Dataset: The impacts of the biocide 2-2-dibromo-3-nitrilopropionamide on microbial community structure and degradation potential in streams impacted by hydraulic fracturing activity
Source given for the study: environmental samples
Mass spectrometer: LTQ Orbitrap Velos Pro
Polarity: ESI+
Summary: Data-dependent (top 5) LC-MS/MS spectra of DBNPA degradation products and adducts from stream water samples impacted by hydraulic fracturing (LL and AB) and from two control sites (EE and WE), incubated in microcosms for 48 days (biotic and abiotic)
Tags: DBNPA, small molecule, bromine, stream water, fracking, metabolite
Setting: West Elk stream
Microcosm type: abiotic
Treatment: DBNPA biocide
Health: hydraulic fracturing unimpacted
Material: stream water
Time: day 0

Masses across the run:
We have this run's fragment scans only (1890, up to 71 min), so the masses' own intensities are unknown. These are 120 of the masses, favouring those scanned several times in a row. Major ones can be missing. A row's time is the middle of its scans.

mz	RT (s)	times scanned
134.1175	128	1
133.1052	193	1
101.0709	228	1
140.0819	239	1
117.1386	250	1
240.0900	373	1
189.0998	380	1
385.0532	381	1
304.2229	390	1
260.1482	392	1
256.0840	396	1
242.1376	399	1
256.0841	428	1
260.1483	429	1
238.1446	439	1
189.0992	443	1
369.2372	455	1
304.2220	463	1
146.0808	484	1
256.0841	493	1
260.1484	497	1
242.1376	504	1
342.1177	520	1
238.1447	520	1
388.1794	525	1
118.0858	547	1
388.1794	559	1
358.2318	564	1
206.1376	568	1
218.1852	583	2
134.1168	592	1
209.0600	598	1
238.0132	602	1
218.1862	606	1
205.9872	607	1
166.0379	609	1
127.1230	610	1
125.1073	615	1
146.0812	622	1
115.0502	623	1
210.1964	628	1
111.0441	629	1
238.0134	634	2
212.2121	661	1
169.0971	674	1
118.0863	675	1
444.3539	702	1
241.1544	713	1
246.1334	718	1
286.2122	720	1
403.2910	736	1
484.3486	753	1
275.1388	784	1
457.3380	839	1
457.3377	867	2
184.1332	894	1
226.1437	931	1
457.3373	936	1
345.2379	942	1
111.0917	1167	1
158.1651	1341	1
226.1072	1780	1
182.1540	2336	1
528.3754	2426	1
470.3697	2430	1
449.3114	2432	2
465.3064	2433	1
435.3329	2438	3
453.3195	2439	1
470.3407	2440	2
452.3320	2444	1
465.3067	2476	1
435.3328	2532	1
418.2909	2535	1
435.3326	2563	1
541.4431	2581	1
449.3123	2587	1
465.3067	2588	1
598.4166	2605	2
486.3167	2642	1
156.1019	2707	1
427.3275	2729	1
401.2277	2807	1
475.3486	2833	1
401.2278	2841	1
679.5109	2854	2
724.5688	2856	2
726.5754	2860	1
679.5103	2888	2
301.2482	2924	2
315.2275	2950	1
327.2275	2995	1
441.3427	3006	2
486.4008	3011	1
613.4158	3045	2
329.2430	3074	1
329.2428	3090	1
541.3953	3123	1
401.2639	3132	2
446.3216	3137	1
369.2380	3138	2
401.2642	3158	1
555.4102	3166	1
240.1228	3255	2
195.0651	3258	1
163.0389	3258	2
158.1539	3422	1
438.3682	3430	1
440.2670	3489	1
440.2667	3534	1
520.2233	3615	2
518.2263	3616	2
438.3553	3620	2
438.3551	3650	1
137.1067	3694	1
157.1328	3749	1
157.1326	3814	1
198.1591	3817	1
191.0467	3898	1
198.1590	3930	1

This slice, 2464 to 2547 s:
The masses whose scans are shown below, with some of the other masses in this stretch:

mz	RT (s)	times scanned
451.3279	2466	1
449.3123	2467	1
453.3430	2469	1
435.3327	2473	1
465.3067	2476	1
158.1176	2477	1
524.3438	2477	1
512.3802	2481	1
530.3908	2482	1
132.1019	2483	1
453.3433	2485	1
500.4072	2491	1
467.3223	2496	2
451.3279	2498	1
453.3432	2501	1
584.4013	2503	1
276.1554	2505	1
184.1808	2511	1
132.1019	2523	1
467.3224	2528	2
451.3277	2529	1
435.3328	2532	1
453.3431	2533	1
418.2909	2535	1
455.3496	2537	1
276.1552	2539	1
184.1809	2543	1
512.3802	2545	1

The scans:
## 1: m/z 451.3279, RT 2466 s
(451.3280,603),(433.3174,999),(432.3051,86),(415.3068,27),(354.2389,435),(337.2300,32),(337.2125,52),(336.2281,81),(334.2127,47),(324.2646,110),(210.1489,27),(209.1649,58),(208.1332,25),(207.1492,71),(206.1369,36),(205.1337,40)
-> Ion formula probably C24H43N4O4+. Estimated probability 0.61.
Peaks: 205.1337 = C12H17N2O+ | 207.1492 = C12H19N2O+ | 209.1649 = C12H21N2O+ | 324.2646 = C18H34N3O2+ | 334.2127 = C18H28N3O3+ | 336.2281 = C18H30N3O3+ | 337.2125 = C18H29N2O4+ | 354.2389 = C18H32N3O4+ loss of C6H11N | 433.3174 = C24H41N4O3+ loss of H2O | 451.3280 = precursor
Possible structures for C24H42N4O4 [M+H]+ (probability): 12% O=C1CCCCC(=O)NCCCCCCNC(=O)CCCCC(=O)NCCCCC=CN1 (in silico) | 88% none of these

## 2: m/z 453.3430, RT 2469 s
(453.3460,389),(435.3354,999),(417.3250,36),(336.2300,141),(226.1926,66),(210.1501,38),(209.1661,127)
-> Tentatively O=C1CCCCC(=O)NCCCCCCNC(=O)CCCCC(=O)NCCCCCCN1 (C24H44N4O4, [M+H]+). Estimated probability 0.65. Class: Lactams.
Peaks: 209.1661 = C12H21N2O+ | 435.3354 = C24H43N4O3+ loss of H2O | 453.3460 = precursor
Possible structures for C24H44N4O4 [M+H]+ (probability): 65% O=C1CCCCC(=O)NCCCCCCNC(=O)CCCCC(=O)NCCCCCCN1 | 8% O=C1CCCCCNC(=O)CCCCCNC(=O)CCCCCNC(=O)CCCCCN1 | 27% none of these

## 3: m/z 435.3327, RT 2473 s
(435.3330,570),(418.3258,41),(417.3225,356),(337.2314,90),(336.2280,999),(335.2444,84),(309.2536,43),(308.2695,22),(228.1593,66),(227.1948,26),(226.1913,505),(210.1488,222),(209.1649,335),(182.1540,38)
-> Composition C24H43N4O3+; not identified further. This ion alone may not settle the call. Estimated probability 0.94.
Peaks: 209.1649 = C12H21N2O+ | 210.1488 = C12H20NO2+ | 226.1913 = C12H24N3O+ | 228.1593 = C12H22NO3+ | 309.2536 = C18H33N2O2+ | 335.2444 = C18H31N4O2+ | 336.2280 = C18H30N3O3+ loss of C6H13N | 417.3225 = C24H41N4O2+ loss of H2O | 435.3330 = precursor

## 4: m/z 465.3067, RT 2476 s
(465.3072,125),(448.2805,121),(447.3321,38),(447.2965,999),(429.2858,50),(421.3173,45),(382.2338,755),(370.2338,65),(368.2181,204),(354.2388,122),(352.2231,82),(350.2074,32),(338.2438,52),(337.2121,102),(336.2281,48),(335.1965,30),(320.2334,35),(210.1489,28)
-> C24H41N4O5+; most likely C24H40N4O5 as [M+H]+. No structure assigned. Estimated probability 0.85.
Peaks: 336.2281 = C18H30N3O3+ | 337.2121 = C18H29N2O4+ | 338.2438 = C18H32N3O3+ | 352.2231 = C18H30N3O4+ | 354.2388 = C18H32N3O4+ | 368.2181 = C18H30N3O5+ loss of C6H11N | 370.2338 = C18H32N3O5+ loss of C6H9N | 382.2338 = C19H32N3O5+ loss of C5H9N | 421.3173 = C23H41N4O3+ loss of CO2 | 429.2858 = C24H37N4O3+ loss of 2 H2O | 447.2965 = C24H39N4O4+ loss of H2O | 448.2805 = C24H38N3O5+ loss of NH3 | 465.3072 = precursor

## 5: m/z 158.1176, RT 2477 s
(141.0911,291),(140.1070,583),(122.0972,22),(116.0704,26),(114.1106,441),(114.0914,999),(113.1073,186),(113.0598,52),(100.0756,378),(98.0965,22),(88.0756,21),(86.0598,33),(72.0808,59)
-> C8H16NO2+; most likely C8H15NO2 as [M+H]+. No structure assigned. Estimated probability 0.88.
Peaks: 72.0808 = C4H10N+ loss of C4H6O2 | 100.0756 = C5H10NO+ loss of C3H6O | 113.0598 = C6H9O2+ loss of C2H7N | 114.0914 = C6H12NO+ loss of C2H4O | 140.1070 = C8H14NO+ loss of H2O | 141.0911 = C8H13O2+ loss of NH3

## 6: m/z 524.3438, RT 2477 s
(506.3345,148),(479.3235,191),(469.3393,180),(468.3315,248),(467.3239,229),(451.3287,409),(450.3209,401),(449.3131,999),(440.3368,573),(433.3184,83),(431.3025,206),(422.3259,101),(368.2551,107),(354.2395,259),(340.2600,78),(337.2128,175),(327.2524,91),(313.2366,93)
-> Losses from the precursor: H2O to 506.3345, CH3NO to 479.3235, C2H5NO2 to 449.3131. No formula scored well. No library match.

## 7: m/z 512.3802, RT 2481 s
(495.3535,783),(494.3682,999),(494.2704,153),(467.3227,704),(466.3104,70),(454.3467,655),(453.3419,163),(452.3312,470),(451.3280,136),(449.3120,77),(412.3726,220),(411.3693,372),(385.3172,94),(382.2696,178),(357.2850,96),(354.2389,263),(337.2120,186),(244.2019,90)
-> C26H50N5O5+; most likely C26H49N5O5 as [M+H]+. No structure assigned. Estimated probability 0.80.
Peaks: 244.2019 = C12H26N3O2+ | 337.2120 = C18H29N2O4+ | 354.2389 = C18H32N3O4+ | 357.2850 = C18H37N4O3+ | 382.2696 = C20H36N3O4+ | 385.3172 = C20H41N4O3+ | 411.3693 = C23H47N4O2+ | 449.3120 = C24H41N4O4+ | 451.3280 = C24H43N4O4+ loss of C2H7NO | 453.3419 = C24H45N4O4+ loss of C2H5NO | 467.3227 = C24H43N4O5+ loss of C2H7N | 494.3682 = C26H48N5O4+ loss of H2O | 495.3535 = C26H47N4O5+ loss of NH3

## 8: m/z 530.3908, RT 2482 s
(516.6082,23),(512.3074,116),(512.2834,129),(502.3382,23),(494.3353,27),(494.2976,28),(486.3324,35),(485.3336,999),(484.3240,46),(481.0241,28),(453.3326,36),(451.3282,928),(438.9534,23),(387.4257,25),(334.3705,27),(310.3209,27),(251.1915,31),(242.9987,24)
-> Ion formula probably C26H52N5O6+. This ion alone may not settle the call. Estimated probability 0.85.
Peaks: 451.3282 = C24H43N4O4+ | 485.3336 = C24H45N4O6+ loss of C2H7N

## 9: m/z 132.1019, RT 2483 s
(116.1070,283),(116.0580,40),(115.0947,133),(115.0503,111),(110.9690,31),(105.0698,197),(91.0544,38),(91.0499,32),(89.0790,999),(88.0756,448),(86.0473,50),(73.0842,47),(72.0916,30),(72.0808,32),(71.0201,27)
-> C6H14NO2+; most likely C6H13NO2 as [M+H]+. No structure assigned. Much of the strong signal is not assigned to this ion.

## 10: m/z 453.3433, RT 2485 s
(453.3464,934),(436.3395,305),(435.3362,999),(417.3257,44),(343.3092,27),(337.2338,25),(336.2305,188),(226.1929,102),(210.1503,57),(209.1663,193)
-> Composition C24H45N4O4+; not identified further.

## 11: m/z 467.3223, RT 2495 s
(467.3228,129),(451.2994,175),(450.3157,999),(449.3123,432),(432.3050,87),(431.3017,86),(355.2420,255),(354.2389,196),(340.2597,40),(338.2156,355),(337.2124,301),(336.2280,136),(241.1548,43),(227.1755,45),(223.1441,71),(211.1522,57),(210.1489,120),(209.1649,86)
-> Composition C24H43N4O5+; not identified further. A better scan would help confirm this.

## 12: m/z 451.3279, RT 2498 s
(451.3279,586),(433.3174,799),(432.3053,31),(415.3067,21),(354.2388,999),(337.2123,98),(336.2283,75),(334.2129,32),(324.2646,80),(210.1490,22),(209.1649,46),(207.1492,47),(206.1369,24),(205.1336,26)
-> Ion formula probably C24H43N4O4+. Estimated probability 0.61.
Peaks: 207.1492 = C12H19N2O+ | 209.1649 = C12H21N2O+ | 324.2646 = C18H34N3O2+ | 336.2283 = C18H30N3O3+ | 337.2123 = C18H29N2O4+ | 354.2388 = C18H32N3O4+ loss of C6H11N | 433.3174 = C24H41N4O3+ loss of H2O | 451.3279 = precursor
Possible structures for C24H42N4O4 [M+H]+ (probability): 12% O=C1CCCCC(=O)NCCCCCCNC(=O)CCCCC(=O)NCCCCC=CN1 (in silico) | 88% none of these

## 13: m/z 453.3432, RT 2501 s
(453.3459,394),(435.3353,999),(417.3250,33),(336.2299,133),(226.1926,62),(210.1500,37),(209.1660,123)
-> Tentatively O=C1CCCCC(=O)NCCCCCCNC(=O)CCCCC(=O)NCCCCCCN1 (C24H44N4O4, [M+H]+). Estimated probability 0.64.
Peaks: 209.1660 = C12H21N2O+ | 435.3353 = C24H43N4O3+ loss of H2O | 453.3459 = precursor
Possible structures for C24H44N4O4 [M+H]+ (probability): 64% O=C1CCCCC(=O)NCCCCCCNC(=O)CCCCC(=O)NCCCCCCN1 | 8% O=C1CCCCCNC(=O)CCCCCNC(=O)CCCCCNC(=O)CCCCCN1 | 28% none of these

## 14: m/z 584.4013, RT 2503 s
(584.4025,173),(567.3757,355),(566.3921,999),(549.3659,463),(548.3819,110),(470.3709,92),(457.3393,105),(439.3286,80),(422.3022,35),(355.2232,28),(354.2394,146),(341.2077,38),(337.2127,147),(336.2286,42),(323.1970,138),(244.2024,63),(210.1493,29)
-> C29H54N5O7+; most likely C29H53N5O7 as [M+H]+. No structure assigned. Estimated probability 0.97. Class: Fatty Acyls.
Peaks: 244.2024 = C12H26N3O2+ | 323.1970 = C17H27N2O4+ | 336.2286 = C18H30N3O3+ | 337.2127 = C18H29N2O4+ | 354.2394 = C18H32N3O4+ | 439.3286 = C23H43N4O4+ | 457.3393 = C23H45N4O5+ | 470.3709 = C24H48N5O4+ | 548.3819 = C29H50N5O5+ loss of 2 H2O | 549.3659 = C29H49N4O6+ loss of H2O + NH3 | 566.3921 = C29H52N5O6+ loss of H2O | 567.3757 = C29H51N4O7+ loss of NH3 | 584.4025 = precursor

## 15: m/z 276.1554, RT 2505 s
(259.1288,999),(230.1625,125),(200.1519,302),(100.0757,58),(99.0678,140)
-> Level 4: C11H21N3O5 | [M+H]+.
Peaks: 100.0757 = C5H10NO+ | 259.1288 = C11H19N2O5+ loss of NH3

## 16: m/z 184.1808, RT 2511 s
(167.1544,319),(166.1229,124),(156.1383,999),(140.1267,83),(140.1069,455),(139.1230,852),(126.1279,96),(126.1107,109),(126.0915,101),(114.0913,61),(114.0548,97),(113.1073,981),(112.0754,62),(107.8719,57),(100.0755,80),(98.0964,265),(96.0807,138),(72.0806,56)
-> Ion formula probably C10H22N3+. The call may need more than this one scan. Estimated probability 0.84.
Peaks: 72.0806 = C4H10N+ | 96.0807 = C6H10N+ loss of C4H12N2 | 98.0964 = C6H12N+ loss of C4H10N2 | 113.1073 = C6H13N2+ loss of C4H9N | 126.1279 = C8H16N+ loss of C2H6N2 | 139.1230 = C8H15N2+ loss of C2H7N | 167.1544 = C10H19N2+ loss of NH3

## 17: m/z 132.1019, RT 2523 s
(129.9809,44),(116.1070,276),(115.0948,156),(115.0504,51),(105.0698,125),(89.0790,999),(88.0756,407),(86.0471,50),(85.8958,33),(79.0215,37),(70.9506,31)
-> C6H14NO2+; most likely C6H13NO2 as [M+H]+. No structure assigned. Much of the strong signal is not assigned to this ion.

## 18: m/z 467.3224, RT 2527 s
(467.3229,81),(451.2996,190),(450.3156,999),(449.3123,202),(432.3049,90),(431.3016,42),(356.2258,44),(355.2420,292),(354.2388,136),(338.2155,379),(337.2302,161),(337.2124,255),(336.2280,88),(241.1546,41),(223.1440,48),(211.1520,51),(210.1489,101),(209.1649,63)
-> Composition C24H43N4O5+; not identified further. A better scan would help confirm this.

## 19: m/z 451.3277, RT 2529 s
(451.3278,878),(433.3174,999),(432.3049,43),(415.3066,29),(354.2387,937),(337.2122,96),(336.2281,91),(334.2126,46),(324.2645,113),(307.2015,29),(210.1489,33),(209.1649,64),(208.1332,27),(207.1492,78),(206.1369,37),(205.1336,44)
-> Ion formula probably C24H43N4O4+. Estimated probability 0.61.
Peaks: 205.1336 = C12H17N2O+ | 207.1492 = C12H19N2O+ | 209.1649 = C12H21N2O+ | 324.2645 = C18H34N3O2+ | 334.2126 = C18H28N3O3+ | 336.2281 = C18H30N3O3+ | 337.2122 = C18H29N2O4+ | 354.2387 = C18H32N3O4+ loss of C6H11N | 433.3174 = C24H41N4O3+ loss of H2O | 451.3278 = precursor
Possible structures for C24H42N4O4 [M+H]+ (probability): 12% O=C1CCCCC(=O)NCCCCCCNC(=O)CCCCC(=O)NCCCCC=CN1 (in silico) | 88% none of these

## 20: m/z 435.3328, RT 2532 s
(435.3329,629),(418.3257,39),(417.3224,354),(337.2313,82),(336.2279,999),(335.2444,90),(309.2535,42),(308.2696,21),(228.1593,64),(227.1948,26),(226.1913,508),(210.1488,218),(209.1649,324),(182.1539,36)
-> Composition C24H43N4O3+; not identified further. This ion alone may not settle the call. Estimated probability 0.93.
Peaks: 209.1649 = C12H21N2O+ | 210.1488 = C12H20NO2+ | 226.1913 = C12H24N3O+ | 228.1593 = C12H22NO3+ | 309.2535 = C18H33N2O2+ | 335.2444 = C18H31N4O2+ | 336.2279 = C18H30N3O3+ loss of C6H13N | 417.3224 = C24H41N4O2+ loss of H2O | 435.3329 = precursor

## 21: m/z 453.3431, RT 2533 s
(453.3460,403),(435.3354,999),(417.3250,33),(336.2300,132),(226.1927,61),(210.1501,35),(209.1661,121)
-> Tentatively O=C1CCCCC(=O)NCCCCCCNC(=O)CCCCC(=O)NCCCCCCN1 (C24H44N4O4, [M+H]+). Estimated probability 0.64. Class: Lactams.
Peaks: 209.1661 = C12H21N2O+ | 435.3354 = C24H43N4O3+ loss of H2O | 453.3460 = precursor
Possible structures for C24H44N4O4 [M+H]+ (probability): 64% O=C1CCCCC(=O)NCCCCCCNC(=O)CCCCC(=O)NCCCCCCN1 | 8% O=C1CCCCCNC(=O)CCCCCNC(=O)CCCCCNC(=O)CCCCCN1 | 28% none of these

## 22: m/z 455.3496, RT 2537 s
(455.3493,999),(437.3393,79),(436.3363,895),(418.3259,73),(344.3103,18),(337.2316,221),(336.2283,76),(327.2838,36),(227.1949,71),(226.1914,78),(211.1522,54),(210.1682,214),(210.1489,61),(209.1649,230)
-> Ion formula probably C24H45N4O4+. The selected precursor is its M+2 isotope peak.

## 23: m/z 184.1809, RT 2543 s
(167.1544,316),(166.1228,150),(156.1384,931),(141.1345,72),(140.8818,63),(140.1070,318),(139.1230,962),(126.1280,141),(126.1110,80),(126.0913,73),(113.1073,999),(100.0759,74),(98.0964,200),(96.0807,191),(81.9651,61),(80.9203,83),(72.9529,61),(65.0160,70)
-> Ion formula probably C10H22N3+. The call may need more than this one scan. Estimated probability 0.84.
Peaks: 96.0807 = C6H10N+ loss of C4H12N2 | 98.0964 = C6H12N+ loss of C4H10N2 | 113.1073 = C6H13N2+ loss of C4H9N | 126.1280 = C8H16N+ loss of C2H6N2 | 139.1230 = C8H15N2+ loss of C2H7N | 167.1544 = C10H19N2+ loss of NH3

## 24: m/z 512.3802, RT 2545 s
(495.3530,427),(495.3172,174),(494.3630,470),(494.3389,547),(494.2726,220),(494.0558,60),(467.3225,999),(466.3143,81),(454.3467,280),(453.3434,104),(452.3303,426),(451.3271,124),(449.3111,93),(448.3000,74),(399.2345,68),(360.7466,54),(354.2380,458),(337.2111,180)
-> Losses from the precursor: NH3 to 495.3530, C2H7N to 467.3225. No formula scored well. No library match.

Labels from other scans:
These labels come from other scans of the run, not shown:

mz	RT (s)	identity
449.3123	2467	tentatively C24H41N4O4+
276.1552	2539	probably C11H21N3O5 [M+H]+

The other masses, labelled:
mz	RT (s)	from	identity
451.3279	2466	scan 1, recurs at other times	tentatively C24H43N4O4+ (perhaps background, or a peak's tail)
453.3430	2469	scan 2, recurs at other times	tentatively O=C1CCCCC(=O)NCCCCCCNC(=O)CCCCC(=O)NCCCCCCN1, C24H44N4O4 [M+H]+, usually a lab contaminant (perhaps background, or a peak's tail)
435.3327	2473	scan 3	probably C24H43N4O3+
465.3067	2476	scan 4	probably C24H40N4O5 [M+H]+
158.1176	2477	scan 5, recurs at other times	probably C8H15NO2 [M+H]+ (perhaps background, or a peak's tail)
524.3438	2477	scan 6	not assigned
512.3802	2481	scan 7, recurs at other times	probably C26H49N5O5 [M+H]+ (perhaps background, or a peak's tail)
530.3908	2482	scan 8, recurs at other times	tentatively C26H52N5O6+ (perhaps background, or a peak's tail)
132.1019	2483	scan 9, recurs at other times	probably C6H13NO2 [M+H]+ (the spectrum may be mixed) (perhaps background, or a peak's tail)
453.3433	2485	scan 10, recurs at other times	probably C24H45N4O4+ (perhaps background, or a peak's tail)
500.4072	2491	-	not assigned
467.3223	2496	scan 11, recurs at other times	probably C24H43N4O5+ (perhaps background, or a peak's tail)
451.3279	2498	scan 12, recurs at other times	tentatively C24H43N4O4+ (perhaps background, or a peak's tail)
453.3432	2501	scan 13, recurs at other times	tentatively O=C1CCCCC(=O)NCCCCCCNC(=O)CCCCC(=O)NCCCCCCN1, C24H44N4O4 [M+H]+, usually a lab contaminant (perhaps background, or a peak's tail)
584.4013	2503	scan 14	probably C29H53N5O7 [M+H]+
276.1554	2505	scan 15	probably C11H21N3O5 [M+H]+
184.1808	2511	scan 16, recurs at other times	tentatively C10H22N3+ (perhaps background, or a peak's tail)
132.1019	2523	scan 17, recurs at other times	probably C6H13NO2 [M+H]+ (the spectrum may be mixed) (perhaps background, or a peak's tail)
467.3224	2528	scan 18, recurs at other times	probably C24H43N4O5+ (perhaps background, or a peak's tail)
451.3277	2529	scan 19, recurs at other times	tentatively C24H43N4O4+ (perhaps background, or a peak's tail)
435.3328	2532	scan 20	probably C24H43N4O3+
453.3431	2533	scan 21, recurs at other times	tentatively O=C1CCCCC(=O)NCCCCCCNC(=O)CCCCC(=O)NCCCCCCN1, C24H44N4O4 [M+H]+, usually a lab contaminant (perhaps background, or a peak's tail)
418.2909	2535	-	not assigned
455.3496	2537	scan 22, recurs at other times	perhaps an isotope peak of C24H45N4O4+ (perhaps background, or a peak's tail)
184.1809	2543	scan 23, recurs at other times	tentatively C10H22N3+ (perhaps background, or a peak's tail)
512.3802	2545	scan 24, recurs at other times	not assigned (perhaps background, or a peak's tail)